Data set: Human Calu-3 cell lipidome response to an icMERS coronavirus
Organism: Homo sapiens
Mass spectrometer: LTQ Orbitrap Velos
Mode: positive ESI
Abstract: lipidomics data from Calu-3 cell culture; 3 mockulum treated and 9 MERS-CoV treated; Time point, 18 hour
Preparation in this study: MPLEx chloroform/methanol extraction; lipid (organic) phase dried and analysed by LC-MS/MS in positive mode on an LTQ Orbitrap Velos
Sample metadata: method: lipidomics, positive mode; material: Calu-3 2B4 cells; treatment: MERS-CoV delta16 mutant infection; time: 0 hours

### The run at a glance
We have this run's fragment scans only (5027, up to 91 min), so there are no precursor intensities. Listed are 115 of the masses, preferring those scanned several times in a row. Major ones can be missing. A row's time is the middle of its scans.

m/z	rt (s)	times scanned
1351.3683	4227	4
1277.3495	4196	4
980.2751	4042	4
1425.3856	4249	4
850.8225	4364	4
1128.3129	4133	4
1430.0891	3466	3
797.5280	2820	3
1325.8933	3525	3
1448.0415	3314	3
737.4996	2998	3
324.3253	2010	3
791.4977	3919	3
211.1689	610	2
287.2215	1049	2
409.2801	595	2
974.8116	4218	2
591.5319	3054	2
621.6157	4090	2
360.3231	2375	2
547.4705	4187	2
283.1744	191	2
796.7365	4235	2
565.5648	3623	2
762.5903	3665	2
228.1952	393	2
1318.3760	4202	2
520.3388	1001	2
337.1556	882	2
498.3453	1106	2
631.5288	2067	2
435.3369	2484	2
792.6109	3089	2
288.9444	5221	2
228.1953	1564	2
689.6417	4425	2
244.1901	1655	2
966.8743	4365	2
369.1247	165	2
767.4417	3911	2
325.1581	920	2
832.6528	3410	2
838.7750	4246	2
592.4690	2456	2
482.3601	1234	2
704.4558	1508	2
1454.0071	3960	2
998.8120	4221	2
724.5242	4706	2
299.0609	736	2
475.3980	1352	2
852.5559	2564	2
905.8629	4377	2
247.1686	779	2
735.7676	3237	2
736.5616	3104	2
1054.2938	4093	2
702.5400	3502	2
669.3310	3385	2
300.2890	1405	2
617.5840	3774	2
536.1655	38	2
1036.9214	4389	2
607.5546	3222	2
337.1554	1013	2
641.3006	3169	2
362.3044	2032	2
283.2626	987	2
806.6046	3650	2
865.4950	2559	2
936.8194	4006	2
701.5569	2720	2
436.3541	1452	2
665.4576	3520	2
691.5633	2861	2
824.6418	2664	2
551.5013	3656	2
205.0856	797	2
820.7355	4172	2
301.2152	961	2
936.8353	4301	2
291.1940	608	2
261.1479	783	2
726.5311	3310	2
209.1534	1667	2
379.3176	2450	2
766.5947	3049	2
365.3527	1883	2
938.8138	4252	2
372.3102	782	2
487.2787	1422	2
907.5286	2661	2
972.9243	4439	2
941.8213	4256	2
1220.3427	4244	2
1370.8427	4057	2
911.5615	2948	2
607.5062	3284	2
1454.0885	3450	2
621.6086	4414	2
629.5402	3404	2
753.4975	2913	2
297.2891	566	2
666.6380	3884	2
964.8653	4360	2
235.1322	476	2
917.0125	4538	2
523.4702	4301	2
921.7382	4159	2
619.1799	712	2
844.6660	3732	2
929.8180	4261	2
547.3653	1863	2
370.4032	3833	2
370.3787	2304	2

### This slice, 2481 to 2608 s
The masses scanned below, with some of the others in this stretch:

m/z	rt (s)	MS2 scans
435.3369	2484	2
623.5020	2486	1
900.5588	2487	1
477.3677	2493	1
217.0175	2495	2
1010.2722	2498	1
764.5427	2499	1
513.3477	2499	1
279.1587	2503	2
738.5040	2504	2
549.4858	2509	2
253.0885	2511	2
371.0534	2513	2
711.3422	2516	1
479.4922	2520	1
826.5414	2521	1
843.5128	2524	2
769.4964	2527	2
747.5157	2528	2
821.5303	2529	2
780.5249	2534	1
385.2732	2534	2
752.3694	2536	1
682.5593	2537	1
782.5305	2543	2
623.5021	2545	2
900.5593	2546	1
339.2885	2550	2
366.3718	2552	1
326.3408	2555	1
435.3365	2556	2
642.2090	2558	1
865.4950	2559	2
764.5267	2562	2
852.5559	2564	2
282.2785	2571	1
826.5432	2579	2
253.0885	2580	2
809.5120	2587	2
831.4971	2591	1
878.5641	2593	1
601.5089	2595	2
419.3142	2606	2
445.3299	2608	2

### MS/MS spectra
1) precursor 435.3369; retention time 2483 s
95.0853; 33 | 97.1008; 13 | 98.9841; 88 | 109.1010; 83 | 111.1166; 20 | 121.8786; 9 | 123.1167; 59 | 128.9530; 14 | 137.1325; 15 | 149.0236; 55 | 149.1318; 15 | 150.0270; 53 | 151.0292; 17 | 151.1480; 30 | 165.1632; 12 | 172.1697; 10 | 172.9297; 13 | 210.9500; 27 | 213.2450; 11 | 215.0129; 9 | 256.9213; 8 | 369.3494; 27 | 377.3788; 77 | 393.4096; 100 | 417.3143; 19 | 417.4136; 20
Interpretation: Small ions: 172.1697 C10H22NO+, 165.1632 C12H21+, 151.1480 C11H19+, 149.1318 C11H17+, 137.1325 C10H17+, 123.1167 C9H15+, 111.1166 C8H15+, 109.1010 C8H13+, 97.1008 C7H13+, 95.0853 C7H11+.

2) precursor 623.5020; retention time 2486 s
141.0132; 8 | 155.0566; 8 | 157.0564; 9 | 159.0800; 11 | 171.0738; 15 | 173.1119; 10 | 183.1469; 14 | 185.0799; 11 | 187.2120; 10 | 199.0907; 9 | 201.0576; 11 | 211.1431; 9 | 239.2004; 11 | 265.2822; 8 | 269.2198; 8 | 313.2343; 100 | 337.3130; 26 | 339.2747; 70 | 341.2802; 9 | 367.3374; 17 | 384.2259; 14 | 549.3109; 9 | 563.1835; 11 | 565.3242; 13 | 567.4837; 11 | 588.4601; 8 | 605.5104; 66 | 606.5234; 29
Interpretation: Ion formula C41H67O4+; adduct and structure open. A better scan would help confirm this.

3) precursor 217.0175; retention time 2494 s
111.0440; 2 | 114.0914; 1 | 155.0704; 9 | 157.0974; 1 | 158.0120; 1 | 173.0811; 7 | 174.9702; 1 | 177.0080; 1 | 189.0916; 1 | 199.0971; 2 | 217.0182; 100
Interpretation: Small ions: 111.0440 C6H7O2+.

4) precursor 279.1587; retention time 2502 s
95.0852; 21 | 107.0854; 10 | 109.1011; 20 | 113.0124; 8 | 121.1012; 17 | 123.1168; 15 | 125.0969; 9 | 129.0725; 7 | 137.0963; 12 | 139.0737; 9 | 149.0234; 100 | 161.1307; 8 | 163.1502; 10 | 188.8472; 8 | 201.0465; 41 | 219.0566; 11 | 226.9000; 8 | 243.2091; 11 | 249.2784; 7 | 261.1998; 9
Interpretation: C16H23O4+; most likely C16H22O4 as [M+H]+. No structure assigned. Confidence 0.95.
Peak formulas, by exact mass:
- m/z 149.0234 C8H5O3+
- m/z 137.0963 C9H13O+
- m/z 125.0969 C8H13O+
- m/z 123.1168 C9H15+
- m/z 121.1012 C9H13+
- m/z 109.1011 C8H13+
- m/z 107.0854 C8H11+
- m/z 95.0852 C7H11+

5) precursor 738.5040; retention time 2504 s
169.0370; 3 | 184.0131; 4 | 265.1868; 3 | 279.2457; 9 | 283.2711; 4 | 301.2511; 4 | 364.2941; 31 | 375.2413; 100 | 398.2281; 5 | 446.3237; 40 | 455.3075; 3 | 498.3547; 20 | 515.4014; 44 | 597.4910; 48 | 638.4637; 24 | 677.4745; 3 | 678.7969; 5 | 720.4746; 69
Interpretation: Lipid: PE 36:5 (C41H72NO8P, [M+H]+).
Peak formulas, by exact mass:
- m/z 720.4746 C41H69O8P+•
- m/z 498.3547 C24H53NO7P+
- m/z 375.2413 C22H33NO4+•

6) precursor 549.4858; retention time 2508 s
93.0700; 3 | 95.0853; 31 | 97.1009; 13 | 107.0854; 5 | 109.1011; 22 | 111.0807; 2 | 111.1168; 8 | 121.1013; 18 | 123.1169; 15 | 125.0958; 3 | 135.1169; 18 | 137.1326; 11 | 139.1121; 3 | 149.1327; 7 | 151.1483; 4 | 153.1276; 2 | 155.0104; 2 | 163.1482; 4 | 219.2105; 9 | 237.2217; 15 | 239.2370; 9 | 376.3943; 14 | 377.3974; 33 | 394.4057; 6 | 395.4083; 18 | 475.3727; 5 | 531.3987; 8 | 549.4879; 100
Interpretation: Ion formula C35H65O4+; adduct and structure open. Confidence 0.99. Likely class: Glycerolipids.
Peak formulas, by exact mass:
- m/z 549.4879 C35H65O4+ (precursor)
- m/z 239.2370 C16H31O+
- m/z 237.2217 C16H29O+
- m/z 219.2105 C16H27+
- m/z 163.1482 C12H19+
- m/z 153.1276 C10H17O+
- m/z 151.1483 C11H19+
- m/z 149.1327 C11H17+
- m/z 139.1121 C9H15O+
- m/z 137.1326 C10H17+
- m/z 135.1169 C10H15+
- m/z 125.0958 C8H13O+
- m/z 123.1169 C9H15+
- m/z 121.1013 C9H13+
- m/z 111.1168 C8H15+
- m/z 111.0807 C7H11O+
- m/z 109.1011 C8H13+
- m/z 107.0854 C8H11+
- m/z 97.1009 C7H13+
- m/z 95.0853 C7H11+
- m/z 93.0700 C7H9+

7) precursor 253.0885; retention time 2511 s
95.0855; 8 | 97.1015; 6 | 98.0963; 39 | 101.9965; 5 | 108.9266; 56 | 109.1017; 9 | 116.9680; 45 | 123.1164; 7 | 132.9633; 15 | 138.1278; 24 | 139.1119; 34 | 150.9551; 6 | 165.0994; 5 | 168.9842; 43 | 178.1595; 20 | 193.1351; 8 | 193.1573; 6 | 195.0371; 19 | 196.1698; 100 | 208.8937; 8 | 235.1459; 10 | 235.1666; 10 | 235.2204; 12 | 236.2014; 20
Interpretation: Small ions: 139.1119 C9H15O+, 123.1164 C9H15+, 109.1017 C8H13+, 97.1015 C7H13+, 95.0855 C7H11+.

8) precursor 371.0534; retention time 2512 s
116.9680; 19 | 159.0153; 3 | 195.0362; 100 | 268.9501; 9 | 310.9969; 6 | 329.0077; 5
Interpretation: Likely metal adduct ion. Confidence 0.78.

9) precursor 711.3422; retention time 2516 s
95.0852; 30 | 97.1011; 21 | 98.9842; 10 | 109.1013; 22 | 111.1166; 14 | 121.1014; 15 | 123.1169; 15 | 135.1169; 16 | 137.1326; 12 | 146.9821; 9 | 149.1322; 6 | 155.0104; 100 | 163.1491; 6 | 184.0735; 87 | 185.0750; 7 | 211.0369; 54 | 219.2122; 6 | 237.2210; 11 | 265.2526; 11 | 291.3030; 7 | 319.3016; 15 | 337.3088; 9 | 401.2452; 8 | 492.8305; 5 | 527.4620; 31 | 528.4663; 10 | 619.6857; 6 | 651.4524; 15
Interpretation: Small ions: 149.1322 C11H17+, 137.1326 C10H17+, 135.1169 C10H15+, 123.1169 C9H15+, 121.1014 C9H13+, 111.1166 C8H15+, 109.1013 C8H13+, 97.1011 C7H13+, 95.0852 C7H11+.

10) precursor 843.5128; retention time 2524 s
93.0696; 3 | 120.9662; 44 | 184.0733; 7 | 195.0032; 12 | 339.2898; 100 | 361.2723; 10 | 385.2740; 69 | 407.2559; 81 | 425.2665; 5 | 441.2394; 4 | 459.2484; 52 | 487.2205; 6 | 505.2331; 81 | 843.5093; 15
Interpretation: Ion formula probably C46H77NaO10P+.
Peak formulas, by exact mass:
- m/z 843.5093 C46H77NaO10P+ (precursor)
- m/z 487.2205 C25H37NaO6P+
- m/z 459.2484 C21H41NaO7P+
- m/z 385.2740 C25H37O3+
- m/z 339.2898 C21H39O3+
- m/z 195.0032 C3H9NaO6P+

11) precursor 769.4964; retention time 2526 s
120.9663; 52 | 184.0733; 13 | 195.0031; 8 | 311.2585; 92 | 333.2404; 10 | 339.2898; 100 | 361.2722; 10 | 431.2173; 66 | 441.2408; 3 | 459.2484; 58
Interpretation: Ion formula probably C40H75NaO10P+. Confidence 0.69. Likely class: Glycerophospholipids.
Peak formulas, by exact mass:
- m/z 459.2484 C21H41NaO7P+
- m/z 431.2173 C19H37NaO7P+
- m/z 339.2898 C21H39O3+
- m/z 333.2404 C19H34NaO3+
- m/z 311.2585 C19H35O3+
- m/z 195.0031 C3H9NaO6P+

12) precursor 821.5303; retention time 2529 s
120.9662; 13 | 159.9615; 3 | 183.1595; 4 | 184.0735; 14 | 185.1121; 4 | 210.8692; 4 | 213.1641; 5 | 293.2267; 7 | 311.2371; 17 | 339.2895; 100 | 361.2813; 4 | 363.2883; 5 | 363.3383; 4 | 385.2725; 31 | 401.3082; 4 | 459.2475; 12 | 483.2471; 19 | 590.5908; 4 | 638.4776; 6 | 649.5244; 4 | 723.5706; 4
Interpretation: C46H78O10P+; most likely C46H77O10P as [M+H]+. No structure assigned. Confidence 0.78. Likely class: Glycerophospholipids.
Peak formulas, by exact mass:
- m/z 363.2883 C23H39O3+
- m/z 339.2895 C21H39O3+
- m/z 311.2371 C22H31O+
- m/z 293.2267 C22H29+
- m/z 213.1641 C16H21+

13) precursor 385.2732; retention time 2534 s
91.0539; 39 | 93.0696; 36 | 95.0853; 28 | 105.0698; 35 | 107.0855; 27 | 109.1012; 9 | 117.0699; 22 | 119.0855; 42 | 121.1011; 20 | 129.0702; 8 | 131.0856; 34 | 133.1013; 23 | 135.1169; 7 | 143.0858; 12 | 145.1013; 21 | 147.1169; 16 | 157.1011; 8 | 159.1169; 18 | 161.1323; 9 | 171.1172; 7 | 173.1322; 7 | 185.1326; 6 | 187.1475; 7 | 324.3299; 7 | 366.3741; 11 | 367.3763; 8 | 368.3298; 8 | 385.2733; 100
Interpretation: Ion formula C25H37O3+; adduct and structure open. Confidence 1.00.
Peak formulas, by exact mass:
- m/z 385.2733 C25H37O3+ (precursor)
- m/z 187.1475 C14H19+
- m/z 185.1326 C14H17+
- m/z 173.1322 C13H17+
- m/z 171.1172 C13H15+
- m/z 161.1323 C12H17+
- m/z 159.1169 C12H15+
- m/z 157.1011 C12H13+
- m/z 147.1169 C11H15+
- m/z 145.1013 C11H13+
- m/z 143.0858 C11H11+
- m/z 135.1169 C10H15+
- m/z 133.1013 C10H13+
- m/z 131.0856 C10H11+
- m/z 129.0702 C10H9+
- m/z 121.1011 C9H13+
- m/z 119.0855 C9H11+
- m/z 117.0699 C9H9+
- m/z 109.1012 C8H13+
- m/z 107.0855 C8H11+
- m/z 105.0698 C8H9+
- m/z 95.0853 C7H11+
- m/z 93.0696 C7H9+
- m/z 91.0539 C7H7+

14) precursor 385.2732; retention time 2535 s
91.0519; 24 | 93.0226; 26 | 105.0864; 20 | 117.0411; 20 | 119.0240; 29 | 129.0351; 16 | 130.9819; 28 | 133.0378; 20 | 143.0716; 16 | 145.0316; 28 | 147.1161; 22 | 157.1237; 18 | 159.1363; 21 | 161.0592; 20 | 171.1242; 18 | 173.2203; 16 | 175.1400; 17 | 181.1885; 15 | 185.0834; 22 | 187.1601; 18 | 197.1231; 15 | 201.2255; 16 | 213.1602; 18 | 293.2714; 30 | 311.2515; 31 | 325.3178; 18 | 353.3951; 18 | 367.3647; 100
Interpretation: Ion formula probably C25H37O3+. Some main peaks are unassigned, so the spectrum may be mixed.

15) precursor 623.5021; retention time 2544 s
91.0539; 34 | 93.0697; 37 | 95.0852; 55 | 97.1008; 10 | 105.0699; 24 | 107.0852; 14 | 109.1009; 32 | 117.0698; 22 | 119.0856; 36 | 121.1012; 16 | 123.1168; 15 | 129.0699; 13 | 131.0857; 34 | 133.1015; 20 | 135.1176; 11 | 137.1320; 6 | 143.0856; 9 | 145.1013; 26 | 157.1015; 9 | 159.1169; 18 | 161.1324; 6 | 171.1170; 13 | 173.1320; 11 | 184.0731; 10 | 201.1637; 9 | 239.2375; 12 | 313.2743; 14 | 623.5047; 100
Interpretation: C41H67O4+; most likely C41H68O5 as [M+H-H2O]+. No structure assigned. Confidence 0.96. Likely class: Glycerolipids.
Peak formulas, by exact mass:
- m/z 623.5047 C41H67O4+ (precursor)
- m/z 313.2743 C19H37O3+
- m/z 239.2375 C16H31O+
- m/z 201.1637 C15H21+
- m/z 173.1320 C13H17+
- m/z 171.1170 C13H15+
- m/z 161.1324 C12H17+
- m/z 159.1169 C12H15+
- m/z 157.1015 C12H13+
- m/z 145.1013 C11H13+
- m/z 143.0856 C11H11+
- m/z 137.1320 C10H17+
- m/z 135.1176 C10H15+
- m/z 133.1015 C10H13+
- m/z 131.0857 C10H11+
- m/z 129.0699 C10H9+
- m/z 123.1168 C9H15+
- m/z 121.1012 C9H13+
- m/z 119.0856 C9H11+
- m/z 117.0698 C9H9+
- m/z 109.1009 C8H13+
- m/z 107.0852 C8H11+
- m/z 105.0699 C8H9+
- m/z 97.1008 C7H13+
- m/z 95.0852 C7H11+
- m/z 93.0697 C7H9+
- m/z 91.0539 C7H7+

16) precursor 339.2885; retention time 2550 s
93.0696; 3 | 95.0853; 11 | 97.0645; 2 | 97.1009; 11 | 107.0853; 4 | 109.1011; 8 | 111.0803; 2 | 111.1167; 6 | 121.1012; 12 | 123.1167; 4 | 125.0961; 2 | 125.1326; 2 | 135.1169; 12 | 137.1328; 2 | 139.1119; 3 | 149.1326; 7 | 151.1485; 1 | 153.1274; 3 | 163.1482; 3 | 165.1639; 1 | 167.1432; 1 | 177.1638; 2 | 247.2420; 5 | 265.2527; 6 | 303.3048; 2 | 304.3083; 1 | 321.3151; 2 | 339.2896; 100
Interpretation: Ion formula C21H39O3+; adduct and structure open. Confidence 1.00.
Peak formulas, by exact mass:
- m/z 339.2896 C21H39O3+ (precursor)
- m/z 265.2527 C18H33O+ (loss of C3H6O2)
- m/z 247.2420 C18H31+ (loss of C3H8O3)
- m/z 177.1638 C13H21+
- m/z 167.1432 C11H19O+
- m/z 165.1639 C12H21+
- m/z 163.1482 C12H19+
- m/z 153.1274 C10H17O+
- m/z 151.1485 C11H19+
- m/z 149.1326 C11H17+
- m/z 139.1119 C9H15O+
- m/z 137.1328 C10H17+
- m/z 135.1169 C10H15+
- m/z 125.1326 C9H17+
- m/z 125.0961 C8H13O+
- m/z 123.1167 C9H15+
- m/z 121.1012 C9H13+
- m/z 111.1167 C8H15+
- m/z 111.0803 C7H11O+
- m/z 109.1011 C8H13+
- m/z 107.0853 C8H11+
- m/z 97.1009 C7H13+
- m/z 97.0645 C6H9O+
- m/z 95.0853 C7H11+
- m/z 93.0696 C7H9+

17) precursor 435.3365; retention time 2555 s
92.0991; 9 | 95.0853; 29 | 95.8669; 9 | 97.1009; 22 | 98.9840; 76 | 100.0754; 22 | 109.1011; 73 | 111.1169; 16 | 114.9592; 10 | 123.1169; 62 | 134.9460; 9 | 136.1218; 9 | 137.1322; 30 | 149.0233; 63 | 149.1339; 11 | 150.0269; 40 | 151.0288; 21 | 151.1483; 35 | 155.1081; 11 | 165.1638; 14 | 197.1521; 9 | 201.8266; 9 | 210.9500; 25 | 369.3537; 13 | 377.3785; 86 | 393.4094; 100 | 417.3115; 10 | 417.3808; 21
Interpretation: Small ions: 165.1638 C12H21+, 151.1483 C11H19+, 137.1322 C10H17+, 123.1169 C9H15+, 111.1169 C8H15+, 109.1011 C8H13+, 97.1009 C7H13+, 95.0853 C7H11+.

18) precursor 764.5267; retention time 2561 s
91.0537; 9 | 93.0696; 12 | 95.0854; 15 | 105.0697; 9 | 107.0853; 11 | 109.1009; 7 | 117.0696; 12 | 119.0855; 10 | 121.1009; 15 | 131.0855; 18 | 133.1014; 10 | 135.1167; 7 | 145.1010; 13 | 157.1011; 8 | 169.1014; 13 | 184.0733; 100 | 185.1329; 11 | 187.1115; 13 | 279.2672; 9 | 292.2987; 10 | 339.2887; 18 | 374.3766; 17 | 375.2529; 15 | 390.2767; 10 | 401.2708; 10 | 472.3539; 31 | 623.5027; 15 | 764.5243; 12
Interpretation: Small ions: 169.1014 C13H13+, 157.1011 C12H13+, 145.1010 C11H13+, 135.1167 C10H15+, 133.1014 C10H13+, 131.0855 C10H11+, 121.1009 C9H13+, 119.0855 C9H11+, 117.0696 C9H9+, 109.1009 C8H13+, 107.0853 C8H11+, 105.0697 C8H9+, 95.0854 C7H11+, 93.0696 C7H9+, 91.0537 C7H7+.

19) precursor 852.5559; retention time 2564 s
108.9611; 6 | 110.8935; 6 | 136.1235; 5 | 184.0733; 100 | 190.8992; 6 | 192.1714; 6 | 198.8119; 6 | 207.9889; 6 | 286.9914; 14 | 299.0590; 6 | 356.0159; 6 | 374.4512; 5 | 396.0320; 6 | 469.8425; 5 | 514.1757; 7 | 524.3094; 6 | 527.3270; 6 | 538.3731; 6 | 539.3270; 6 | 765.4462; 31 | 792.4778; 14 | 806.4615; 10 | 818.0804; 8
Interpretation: phosphatidylcholine; PC 42:11; C50H78NO8P; [M+H]+. Sum composition; the individual chains are not resolved.
Peak formulas, by exact mass:
- m/z 765.4462 C45H66O8P+ (loss of C5H13N)
- m/z 539.3270 C33H48O4P+
- m/z 527.3270 C32H48O4P+
- m/z 184.0733 C5H15NO4P+

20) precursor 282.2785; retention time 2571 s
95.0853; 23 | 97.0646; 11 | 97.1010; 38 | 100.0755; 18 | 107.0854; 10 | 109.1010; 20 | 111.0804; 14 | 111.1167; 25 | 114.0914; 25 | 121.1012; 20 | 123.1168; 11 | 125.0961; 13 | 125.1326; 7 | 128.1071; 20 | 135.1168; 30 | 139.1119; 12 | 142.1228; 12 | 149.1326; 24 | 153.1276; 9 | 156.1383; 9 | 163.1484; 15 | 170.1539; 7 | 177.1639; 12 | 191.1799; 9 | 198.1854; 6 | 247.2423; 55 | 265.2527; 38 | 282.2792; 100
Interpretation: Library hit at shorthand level: FA 18:1 amide | C18H35NO | [M+H]+. Compound class: fatty acid amide.
Peak formulas, by exact mass:
- m/z 282.2792 C18H36NO+ (precursor)
- m/z 265.2527 C18H33O+ (loss of NH3)
- m/z 247.2423 C18H31+ (loss of H2O + NH3)
- m/z 198.1854 C12H24NO+ (loss of C6H12)
- m/z 170.1539 C10H20NO+
- m/z 156.1383 C9H18NO+
- m/z 153.1276 C10H17O+
- m/z 149.1326 C11H17+
- m/z 142.1228 C8H16NO+
- m/z 139.1119 C9H15O+
- m/z 135.1168 C10H15+
- m/z 128.1071 C7H14NO+
- m/z 125.1326 C9H17+
- m/z 125.0961 C8H13O+
- m/z 123.1168 C9H15+
- m/z 121.1012 C9H13+
- m/z 114.0914 C6H12NO+
- m/z 111.1167 C8H15+
- m/z 111.0804 C7H11O+
- m/z 109.1010 C8H13+
- m/z 107.0854 C8H11+
- m/z 100.0755 C5H10NO+
- m/z 97.1010 C7H13+
- m/z 97.0646 C6H9O+
- m/z 95.0853 C7H11+

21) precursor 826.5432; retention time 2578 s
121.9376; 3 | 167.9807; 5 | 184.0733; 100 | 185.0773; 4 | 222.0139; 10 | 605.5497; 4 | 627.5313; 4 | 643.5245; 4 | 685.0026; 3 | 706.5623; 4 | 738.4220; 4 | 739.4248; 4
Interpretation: Ion formula probably C41H81NO13P+. Another ion of the same compound would help confirm this. Confidence 0.75.
Peak formulas, by exact mass:
- m/z 605.5497 C39H73O4+
- m/z 184.0733 C5H15NO4P+

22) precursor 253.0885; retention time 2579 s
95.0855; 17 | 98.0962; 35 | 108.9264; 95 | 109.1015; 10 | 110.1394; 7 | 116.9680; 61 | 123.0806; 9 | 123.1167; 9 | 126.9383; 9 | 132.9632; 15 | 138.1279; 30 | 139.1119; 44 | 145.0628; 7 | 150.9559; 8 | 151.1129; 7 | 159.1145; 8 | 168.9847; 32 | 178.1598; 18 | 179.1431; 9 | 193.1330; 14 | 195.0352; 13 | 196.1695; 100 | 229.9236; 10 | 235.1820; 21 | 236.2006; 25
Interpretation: Small ions: 139.1119 C9H15O+, 123.1167 C9H15+, 123.0806 C8H11O+, 109.1015 C8H13+, 95.0855 C7H11+.

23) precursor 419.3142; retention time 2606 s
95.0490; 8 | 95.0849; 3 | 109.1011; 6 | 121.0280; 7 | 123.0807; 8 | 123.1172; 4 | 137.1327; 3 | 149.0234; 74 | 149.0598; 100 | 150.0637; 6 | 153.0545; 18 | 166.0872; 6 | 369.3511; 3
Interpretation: C26H43O4+; most likely C26H42O4 as [M+H]+. No structure assigned. Confidence 0.93. Likely class: Benzene and substituted derivatives.
Peak formulas, by exact mass:
- m/z 153.0545 C8H9O3+
- m/z 149.0598 C9H9O2+
- m/z 149.0234 C8H5O3+
- m/z 123.0807 C8H11O+
- m/z 121.0280 C7H5O2+
- m/z 109.1011 C8H13+
- m/z 95.0490 C6H7O+
Candidates for C26H42O4 [M+H]+, with the chance of each:
- Diisononyl phthalate, CC(C)CCCCCCOC(=O)c1ccccc1C(=O)OCCCCCCC(C)C, p=0.24
- 2-(16-methylheptadecoxycarbonyl)benzoic acid, CC(C)CCCCCCCCCCCCCCCOC(=O)c1ccccc1C(=O)O, p=0.07
- 2-octadecoxycarbonylbenzoic acid, CCCCCCCCCCCCCCCCCCOC(=O)c1ccccc1C(=O)O, p=0.06
- Octyl decyl phthalate, CCCCCCCCCCOC(=O)c1ccccc1C(=O)OCCCCCCCC, p=0.04
- bis(2,3-dimethylheptan-2-yl) benzene-1,2-dicarboxylate, CCCCC(C)C(C)(C)OC(=O)c1ccccc1C(=O)OC(C)(C)C(C)CCCC, p=0.03
- not listed, p=0.56

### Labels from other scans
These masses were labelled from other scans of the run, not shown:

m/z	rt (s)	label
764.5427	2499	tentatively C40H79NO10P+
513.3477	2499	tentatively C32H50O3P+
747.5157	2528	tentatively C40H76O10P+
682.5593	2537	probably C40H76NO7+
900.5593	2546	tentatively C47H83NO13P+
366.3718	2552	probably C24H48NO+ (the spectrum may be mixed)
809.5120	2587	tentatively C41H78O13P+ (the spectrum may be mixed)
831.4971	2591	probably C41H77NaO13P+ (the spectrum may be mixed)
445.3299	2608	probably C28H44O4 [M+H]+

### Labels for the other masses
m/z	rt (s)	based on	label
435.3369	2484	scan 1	no label
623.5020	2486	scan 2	probably C41H67O4+
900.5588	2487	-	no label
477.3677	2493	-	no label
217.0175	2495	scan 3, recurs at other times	no label (perhaps background, or a peak's tail)
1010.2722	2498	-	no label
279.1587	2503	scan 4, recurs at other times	probably C16H22O4 [M+H]+ (perhaps background, or a peak's tail)
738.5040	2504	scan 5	PE 36:5, C41H72NO8P [M+H]+
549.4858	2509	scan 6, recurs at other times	C35H65O4+ (perhaps background, or a peak's tail)
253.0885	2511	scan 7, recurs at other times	no label (perhaps background, or a peak's tail)
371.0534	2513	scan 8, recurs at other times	probably a metal adduct ion (perhaps background, or a peak's tail)
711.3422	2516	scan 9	no label
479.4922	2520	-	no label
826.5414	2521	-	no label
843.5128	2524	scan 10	tentatively C46H77NaO10P+
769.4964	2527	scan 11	tentatively C40H75NaO10P+
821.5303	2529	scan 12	probably C46H77O10P [M+H]+
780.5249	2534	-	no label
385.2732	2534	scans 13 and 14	C25H37O3+
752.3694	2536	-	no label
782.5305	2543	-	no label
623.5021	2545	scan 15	probably C41H68O5 [M+H-H2O]+
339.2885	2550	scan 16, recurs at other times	C21H39O3+ (perhaps background, or a peak's tail)
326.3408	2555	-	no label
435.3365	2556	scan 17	no label
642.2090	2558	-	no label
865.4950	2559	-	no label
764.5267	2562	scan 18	no label
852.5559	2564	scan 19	PC 42:11, C50H78NO8P [M+H]+
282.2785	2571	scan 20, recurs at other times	putatively FA 18:1 amide, C18H35NO [M+H]+, usually a lab contaminant (perhaps background, or a peak's tail)
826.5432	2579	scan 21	tentatively C41H81NO13P+
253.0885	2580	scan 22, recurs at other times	no label (perhaps background, or a peak's tail)
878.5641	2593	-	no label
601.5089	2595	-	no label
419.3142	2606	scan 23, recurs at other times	probably C26H42O4 [M+H]+ (perhaps background, or a peak's tail)